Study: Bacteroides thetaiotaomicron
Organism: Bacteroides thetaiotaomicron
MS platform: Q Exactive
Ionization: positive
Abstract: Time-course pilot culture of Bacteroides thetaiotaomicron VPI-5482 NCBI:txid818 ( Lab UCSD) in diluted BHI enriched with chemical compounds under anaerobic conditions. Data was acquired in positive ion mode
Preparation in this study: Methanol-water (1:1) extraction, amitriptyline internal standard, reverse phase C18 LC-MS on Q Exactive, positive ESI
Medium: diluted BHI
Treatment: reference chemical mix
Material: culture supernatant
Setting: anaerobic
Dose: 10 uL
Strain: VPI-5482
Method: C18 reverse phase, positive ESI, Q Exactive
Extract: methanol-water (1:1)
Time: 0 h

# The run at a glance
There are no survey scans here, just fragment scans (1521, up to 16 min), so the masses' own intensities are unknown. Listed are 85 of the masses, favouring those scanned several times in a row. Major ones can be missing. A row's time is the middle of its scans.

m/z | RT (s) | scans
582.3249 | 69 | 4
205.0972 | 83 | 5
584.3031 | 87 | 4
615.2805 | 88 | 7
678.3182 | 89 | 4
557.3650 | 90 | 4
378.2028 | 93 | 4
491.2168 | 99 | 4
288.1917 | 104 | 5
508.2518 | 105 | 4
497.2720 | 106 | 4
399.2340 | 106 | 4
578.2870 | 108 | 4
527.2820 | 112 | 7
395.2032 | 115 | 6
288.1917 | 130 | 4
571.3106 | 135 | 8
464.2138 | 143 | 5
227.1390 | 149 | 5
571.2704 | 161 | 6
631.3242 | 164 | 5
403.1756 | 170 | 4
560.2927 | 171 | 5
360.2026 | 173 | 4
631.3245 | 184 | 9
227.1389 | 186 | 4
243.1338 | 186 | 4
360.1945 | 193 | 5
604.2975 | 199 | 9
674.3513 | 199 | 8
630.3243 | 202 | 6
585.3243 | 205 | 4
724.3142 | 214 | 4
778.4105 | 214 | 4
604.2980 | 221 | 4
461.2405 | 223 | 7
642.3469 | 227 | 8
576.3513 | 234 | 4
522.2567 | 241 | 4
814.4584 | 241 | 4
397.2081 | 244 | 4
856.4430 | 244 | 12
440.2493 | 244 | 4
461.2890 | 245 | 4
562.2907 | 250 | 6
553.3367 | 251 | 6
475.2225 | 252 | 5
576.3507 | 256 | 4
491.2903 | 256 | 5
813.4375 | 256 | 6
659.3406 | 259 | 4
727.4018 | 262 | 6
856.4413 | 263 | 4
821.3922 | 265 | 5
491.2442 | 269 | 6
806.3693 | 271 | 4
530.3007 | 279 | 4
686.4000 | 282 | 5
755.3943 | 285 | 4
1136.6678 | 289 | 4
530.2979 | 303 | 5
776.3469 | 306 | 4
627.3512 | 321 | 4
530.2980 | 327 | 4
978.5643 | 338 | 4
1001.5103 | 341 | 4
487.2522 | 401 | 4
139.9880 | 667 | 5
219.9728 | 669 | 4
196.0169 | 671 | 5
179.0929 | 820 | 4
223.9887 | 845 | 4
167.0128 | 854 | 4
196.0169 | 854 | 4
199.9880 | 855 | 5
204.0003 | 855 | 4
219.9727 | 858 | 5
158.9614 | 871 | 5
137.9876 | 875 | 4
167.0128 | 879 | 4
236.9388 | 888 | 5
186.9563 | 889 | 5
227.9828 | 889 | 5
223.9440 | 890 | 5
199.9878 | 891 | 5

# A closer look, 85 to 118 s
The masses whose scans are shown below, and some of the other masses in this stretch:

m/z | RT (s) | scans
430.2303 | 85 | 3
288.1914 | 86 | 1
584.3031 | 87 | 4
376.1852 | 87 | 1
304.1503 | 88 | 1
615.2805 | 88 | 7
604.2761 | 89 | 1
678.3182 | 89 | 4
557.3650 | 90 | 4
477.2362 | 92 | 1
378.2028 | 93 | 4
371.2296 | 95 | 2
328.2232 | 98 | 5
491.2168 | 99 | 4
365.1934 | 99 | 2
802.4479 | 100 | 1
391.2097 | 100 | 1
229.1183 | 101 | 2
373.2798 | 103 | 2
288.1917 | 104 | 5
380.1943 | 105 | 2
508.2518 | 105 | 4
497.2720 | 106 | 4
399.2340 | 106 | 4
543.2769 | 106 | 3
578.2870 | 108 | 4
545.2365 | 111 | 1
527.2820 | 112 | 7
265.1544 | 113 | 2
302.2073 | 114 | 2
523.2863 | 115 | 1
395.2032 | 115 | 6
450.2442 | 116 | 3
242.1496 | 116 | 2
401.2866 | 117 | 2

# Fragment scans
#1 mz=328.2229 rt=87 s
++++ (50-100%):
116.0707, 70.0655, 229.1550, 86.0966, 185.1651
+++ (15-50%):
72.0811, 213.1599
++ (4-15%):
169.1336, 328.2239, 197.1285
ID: Ion C16H30N3O4+, likely [M+H]+ of C16H29N3O4; structure open. Confidence 0.98. Class: Carboxylic acids and derivatives.
Chance of each structure for C16H29N3O4 [M+H]+: Ile-Val-Pro, CCC(C)C(N)C(=O)NC(C(=O)N1CCCC1C(=O)O)C(C)C (0.14); Leu-Val-Pro, CC(C)CC(N)C(=O)NC(C(=O)N1CCCC1C(=O)O)C(C)C (0.06); Val-Ile-Pro, CCC(C)C(NC(=O)C(N)C(C)C)C(=O)N1CCCC1C(=O)O (0.06); something else (0.74)

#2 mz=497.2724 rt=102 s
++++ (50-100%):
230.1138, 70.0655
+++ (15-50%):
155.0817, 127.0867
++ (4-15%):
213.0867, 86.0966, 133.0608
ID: [M+H]+ of C22H36N6O7; a weak lead is CCC(C)C(NC(=O)C1CCCN1C(=O)CN)C(=O)N1CCCC1C(=O)NC(CC(N)=O)C(=O)O or something close to it. Confidence 0.52. Class: Polypeptides.
Chance of each structure for C22H36N6O7 [M+H]+: CCC(C)C(NC(=O)C1CCCN1C(=O)CN)C(=O)N1CCCC1C(=O)NC(CC(N)=O)C(=O)O (0.20); CC(C)CC(NC(=O)C1CCCN1C(=O)CN)C(=O)N1CCCC1C(=O)NC(CC(N)=O)C(=O)O (in silico) (0.06); something else (0.74)

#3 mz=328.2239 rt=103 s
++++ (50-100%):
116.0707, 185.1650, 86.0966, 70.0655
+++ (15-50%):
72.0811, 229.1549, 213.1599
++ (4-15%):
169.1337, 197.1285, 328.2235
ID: Ion C16H30N3O4+, likely [M+H]+ of C16H29N3O4; structure open. Confidence 0.98. Class: Carboxylic acids and derivatives.
Chance of each structure for C16H29N3O4 [M+H]+: Ile-Val-Pro, CCC(C)C(N)C(=O)NC(C(=O)N1CCCC1C(=O)O)C(C)C (0.14); Leu-Val-Pro, CC(C)CC(N)C(=O)NC(C(=O)N1CCCC1C(=O)O)C(C)C (0.06); Val-Ile-Pro, CCC(C)C(NC(=O)C(N)C(C)C)C(=O)N1CCCC1C(=O)O (0.06); something else (0.74)

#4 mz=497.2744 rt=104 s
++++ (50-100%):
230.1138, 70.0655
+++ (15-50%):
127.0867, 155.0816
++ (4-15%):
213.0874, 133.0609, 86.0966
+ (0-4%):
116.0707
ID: [M+H]+ of C22H36N6O7; a weak lead is CCC(C)C(NC(=O)C1CCCN1C(=O)CN)C(=O)N1CCCC1C(=O)NC(CC(N)=O)C(=O)O or something close to it. Confidence 0.52. Class: Polypeptides.
Chance of each structure for C22H36N6O7 [M+H]+: CCC(C)C(NC(=O)C1CCCN1C(=O)CN)C(=O)N1CCCC1C(=O)NC(CC(N)=O)C(=O)O (0.20); CC(C)CC(NC(=O)C1CCCN1C(=O)CN)C(=O)N1CCCC1C(=O)NC(CC(N)=O)C(=O)O (in silico) (0.06); something else (0.74)

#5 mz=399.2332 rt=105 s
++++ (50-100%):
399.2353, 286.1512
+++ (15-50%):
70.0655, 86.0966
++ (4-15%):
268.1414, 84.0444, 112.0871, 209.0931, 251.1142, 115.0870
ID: Reads as magnesium adduct ion (MgC18H35N2O6+). Confidence 0.51.

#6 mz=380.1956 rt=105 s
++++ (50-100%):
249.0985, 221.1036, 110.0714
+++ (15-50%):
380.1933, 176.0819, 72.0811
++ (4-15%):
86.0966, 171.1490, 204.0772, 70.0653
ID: Tentative composition C17H26N5O5+. Confidence 0.74.

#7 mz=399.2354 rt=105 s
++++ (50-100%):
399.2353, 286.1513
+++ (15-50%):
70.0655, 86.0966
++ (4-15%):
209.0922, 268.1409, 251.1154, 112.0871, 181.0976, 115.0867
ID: Reads as magnesium adduct ion (MgC18H35N2O6+). Confidence 0.51.

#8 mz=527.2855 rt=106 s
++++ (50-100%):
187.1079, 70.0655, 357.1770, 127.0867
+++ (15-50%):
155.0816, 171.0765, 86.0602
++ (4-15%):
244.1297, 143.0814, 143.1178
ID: Ion C23H39N6O8+, likely [M+H]+ of C23H38N6O8; structure open. Confidence 0.87.

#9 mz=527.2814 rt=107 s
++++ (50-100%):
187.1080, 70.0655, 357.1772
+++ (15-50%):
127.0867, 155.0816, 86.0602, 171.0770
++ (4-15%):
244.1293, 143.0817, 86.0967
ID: Ion C23H39N6O8+, likely [M+H]+ of C23H38N6O8; structure open. Confidence 0.87.

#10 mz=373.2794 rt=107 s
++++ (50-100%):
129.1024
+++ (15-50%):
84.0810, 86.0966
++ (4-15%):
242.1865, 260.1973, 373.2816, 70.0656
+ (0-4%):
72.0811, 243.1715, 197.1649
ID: [M+H]+ of C18H36N4O4; a weak lead is Lys-Ile-Leu, CCC(C)C(NC(=O)C(N)CCCCN)C(=O)NC(CC(C)C)C(=O)O or something close to it. Confidence 0.52. Class: Polypeptides.

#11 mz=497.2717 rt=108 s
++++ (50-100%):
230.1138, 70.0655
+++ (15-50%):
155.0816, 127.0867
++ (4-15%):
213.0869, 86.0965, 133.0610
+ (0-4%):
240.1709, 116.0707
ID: [M+H]+ of C22H36N6O7; a weak lead is CCC(C)C(NC(=O)C1CCCN1C(=O)CN)C(=O)N1CCCC1C(=O)NC(CC(N)=O)C(=O)O or something close to it. Confidence 0.52. Class: Polypeptides.
Chance of each structure for C22H36N6O7 [M+H]+: CCC(C)C(NC(=O)C1CCCN1C(=O)CN)C(=O)N1CCCC1C(=O)NC(CC(N)=O)C(=O)O (0.20); CC(C)CC(NC(=O)C1CCCN1C(=O)CN)C(=O)N1CCCC1C(=O)NC(CC(N)=O)C(=O)O (in silico) (0.06); something else (0.74)

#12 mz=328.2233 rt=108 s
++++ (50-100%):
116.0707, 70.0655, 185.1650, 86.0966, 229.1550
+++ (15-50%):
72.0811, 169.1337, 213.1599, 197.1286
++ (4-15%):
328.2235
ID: Ion C16H30N3O4+, likely [M+H]+ of C16H29N3O4; structure open. Confidence 0.98. Class: Carboxylic acids and derivatives.
Chance of each structure for C16H29N3O4 [M+H]+: Ile-Val-Pro, CCC(C)C(N)C(=O)NC(C(=O)N1CCCC1C(=O)O)C(C)C (0.14); Leu-Val-Pro, CC(C)CC(N)C(=O)NC(C(=O)N1CCCC1C(=O)O)C(C)C (0.06); Val-Ile-Pro, CCC(C)C(NC(=O)C(N)C(C)C)C(=O)N1CCCC1C(=O)O (0.06); something else (0.74)

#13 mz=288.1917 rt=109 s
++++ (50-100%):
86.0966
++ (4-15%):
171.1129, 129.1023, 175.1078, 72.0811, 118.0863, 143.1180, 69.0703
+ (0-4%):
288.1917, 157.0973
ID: [M+H]+ of C13H25N3O4; a weak lead is Ile-Gly-Val, CCC(C)C(N)C(=O)NCC(=O)NC(C(=O)O)C(C)C or something close to it. Confidence 0.57. Class: Polypeptides.

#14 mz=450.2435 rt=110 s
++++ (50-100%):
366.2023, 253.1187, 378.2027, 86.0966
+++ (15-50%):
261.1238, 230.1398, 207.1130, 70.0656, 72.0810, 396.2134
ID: Reads as magnesium adduct ion (MgC18H39N4O5Cl+). Confidence 0.74.

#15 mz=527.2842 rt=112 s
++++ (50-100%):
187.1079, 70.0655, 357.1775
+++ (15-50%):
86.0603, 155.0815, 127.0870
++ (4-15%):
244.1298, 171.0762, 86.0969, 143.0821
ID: Ion C23H39N6O8+, likely [M+H]+ of C23H38N6O8; structure open. Confidence 0.87.

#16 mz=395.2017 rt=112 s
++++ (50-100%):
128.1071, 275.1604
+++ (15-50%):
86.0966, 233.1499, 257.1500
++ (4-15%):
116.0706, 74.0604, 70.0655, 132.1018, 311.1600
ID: Neutral losses: C6H10O5 to 233.1499. Tentative composition C16H31N2O9+. Confidence 0.64.

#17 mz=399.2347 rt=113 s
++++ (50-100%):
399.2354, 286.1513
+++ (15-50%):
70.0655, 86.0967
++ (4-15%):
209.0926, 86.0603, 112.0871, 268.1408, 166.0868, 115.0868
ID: Tentative composition C17H31N6O5+. The call may need more than this one scan. Confidence 0.53.
Chance of each structure for C17H30N6O5 [M+H]+: CC(C)CC(NC(=O)C1CCC(=O)N1)C(=O)NC(CCCN=C(N)N)C(=O)O (0.10); Pyroglutamylisoleucylarginine, CCC(C)C(NC(=O)C1CCC(=O)N1)C(=O)NC(CCCN=C(N)N)C(=O)O (0.03); something else (0.87)

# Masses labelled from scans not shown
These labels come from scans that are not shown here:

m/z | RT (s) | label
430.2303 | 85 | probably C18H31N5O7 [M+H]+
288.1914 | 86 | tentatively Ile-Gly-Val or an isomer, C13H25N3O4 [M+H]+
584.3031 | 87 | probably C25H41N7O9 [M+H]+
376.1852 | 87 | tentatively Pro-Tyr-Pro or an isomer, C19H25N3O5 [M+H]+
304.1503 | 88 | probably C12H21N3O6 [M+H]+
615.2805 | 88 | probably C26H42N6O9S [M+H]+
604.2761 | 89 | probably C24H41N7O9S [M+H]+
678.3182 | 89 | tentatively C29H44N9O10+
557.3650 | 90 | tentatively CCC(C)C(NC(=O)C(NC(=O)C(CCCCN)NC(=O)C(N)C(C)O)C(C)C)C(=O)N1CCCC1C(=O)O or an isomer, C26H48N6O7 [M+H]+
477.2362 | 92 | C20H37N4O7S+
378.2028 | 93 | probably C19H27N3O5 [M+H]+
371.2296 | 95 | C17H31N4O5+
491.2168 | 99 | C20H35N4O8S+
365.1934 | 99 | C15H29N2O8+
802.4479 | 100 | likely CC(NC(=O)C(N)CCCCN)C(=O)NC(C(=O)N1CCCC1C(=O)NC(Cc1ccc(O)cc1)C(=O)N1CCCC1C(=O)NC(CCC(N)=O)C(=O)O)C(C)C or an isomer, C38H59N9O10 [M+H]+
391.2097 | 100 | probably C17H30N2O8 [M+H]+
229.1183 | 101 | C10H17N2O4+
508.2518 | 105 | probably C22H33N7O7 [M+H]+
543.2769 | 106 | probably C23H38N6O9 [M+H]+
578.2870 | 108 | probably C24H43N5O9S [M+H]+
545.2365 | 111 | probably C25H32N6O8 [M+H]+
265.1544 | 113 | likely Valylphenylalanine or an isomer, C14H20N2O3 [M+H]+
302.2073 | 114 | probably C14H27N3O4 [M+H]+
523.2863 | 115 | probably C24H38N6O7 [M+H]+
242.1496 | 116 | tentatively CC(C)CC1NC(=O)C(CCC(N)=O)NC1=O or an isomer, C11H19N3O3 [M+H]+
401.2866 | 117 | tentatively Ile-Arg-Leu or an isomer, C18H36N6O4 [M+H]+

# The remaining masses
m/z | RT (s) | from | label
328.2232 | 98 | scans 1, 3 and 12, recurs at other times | probably C16H29N3O4 [M+H]+ (perhaps background, or a peak's tail)
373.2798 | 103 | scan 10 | tentatively Lys-Ile-Leu or an isomer, C18H36N4O4 [M+H]+
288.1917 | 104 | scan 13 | tentatively Ile-Gly-Val or an isomer, C13H25N3O4 [M+H]+
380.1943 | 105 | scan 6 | tentatively C17H26N5O5+
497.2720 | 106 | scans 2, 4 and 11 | tentatively CCC(C)C(NC(=O)C1CCCN1C(=O)CN)C(=O)N1CCCC1C(=O)NC(CC(N)=O)C(=O)O or an isomer, C22H36N6O7 [M+H]+
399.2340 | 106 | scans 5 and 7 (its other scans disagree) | probably a magnesium adduct ion
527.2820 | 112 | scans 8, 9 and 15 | probably C23H38N6O8 [M+H]+
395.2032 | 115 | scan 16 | tentatively C16H31N2O9+
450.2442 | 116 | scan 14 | probably a magnesium adduct ion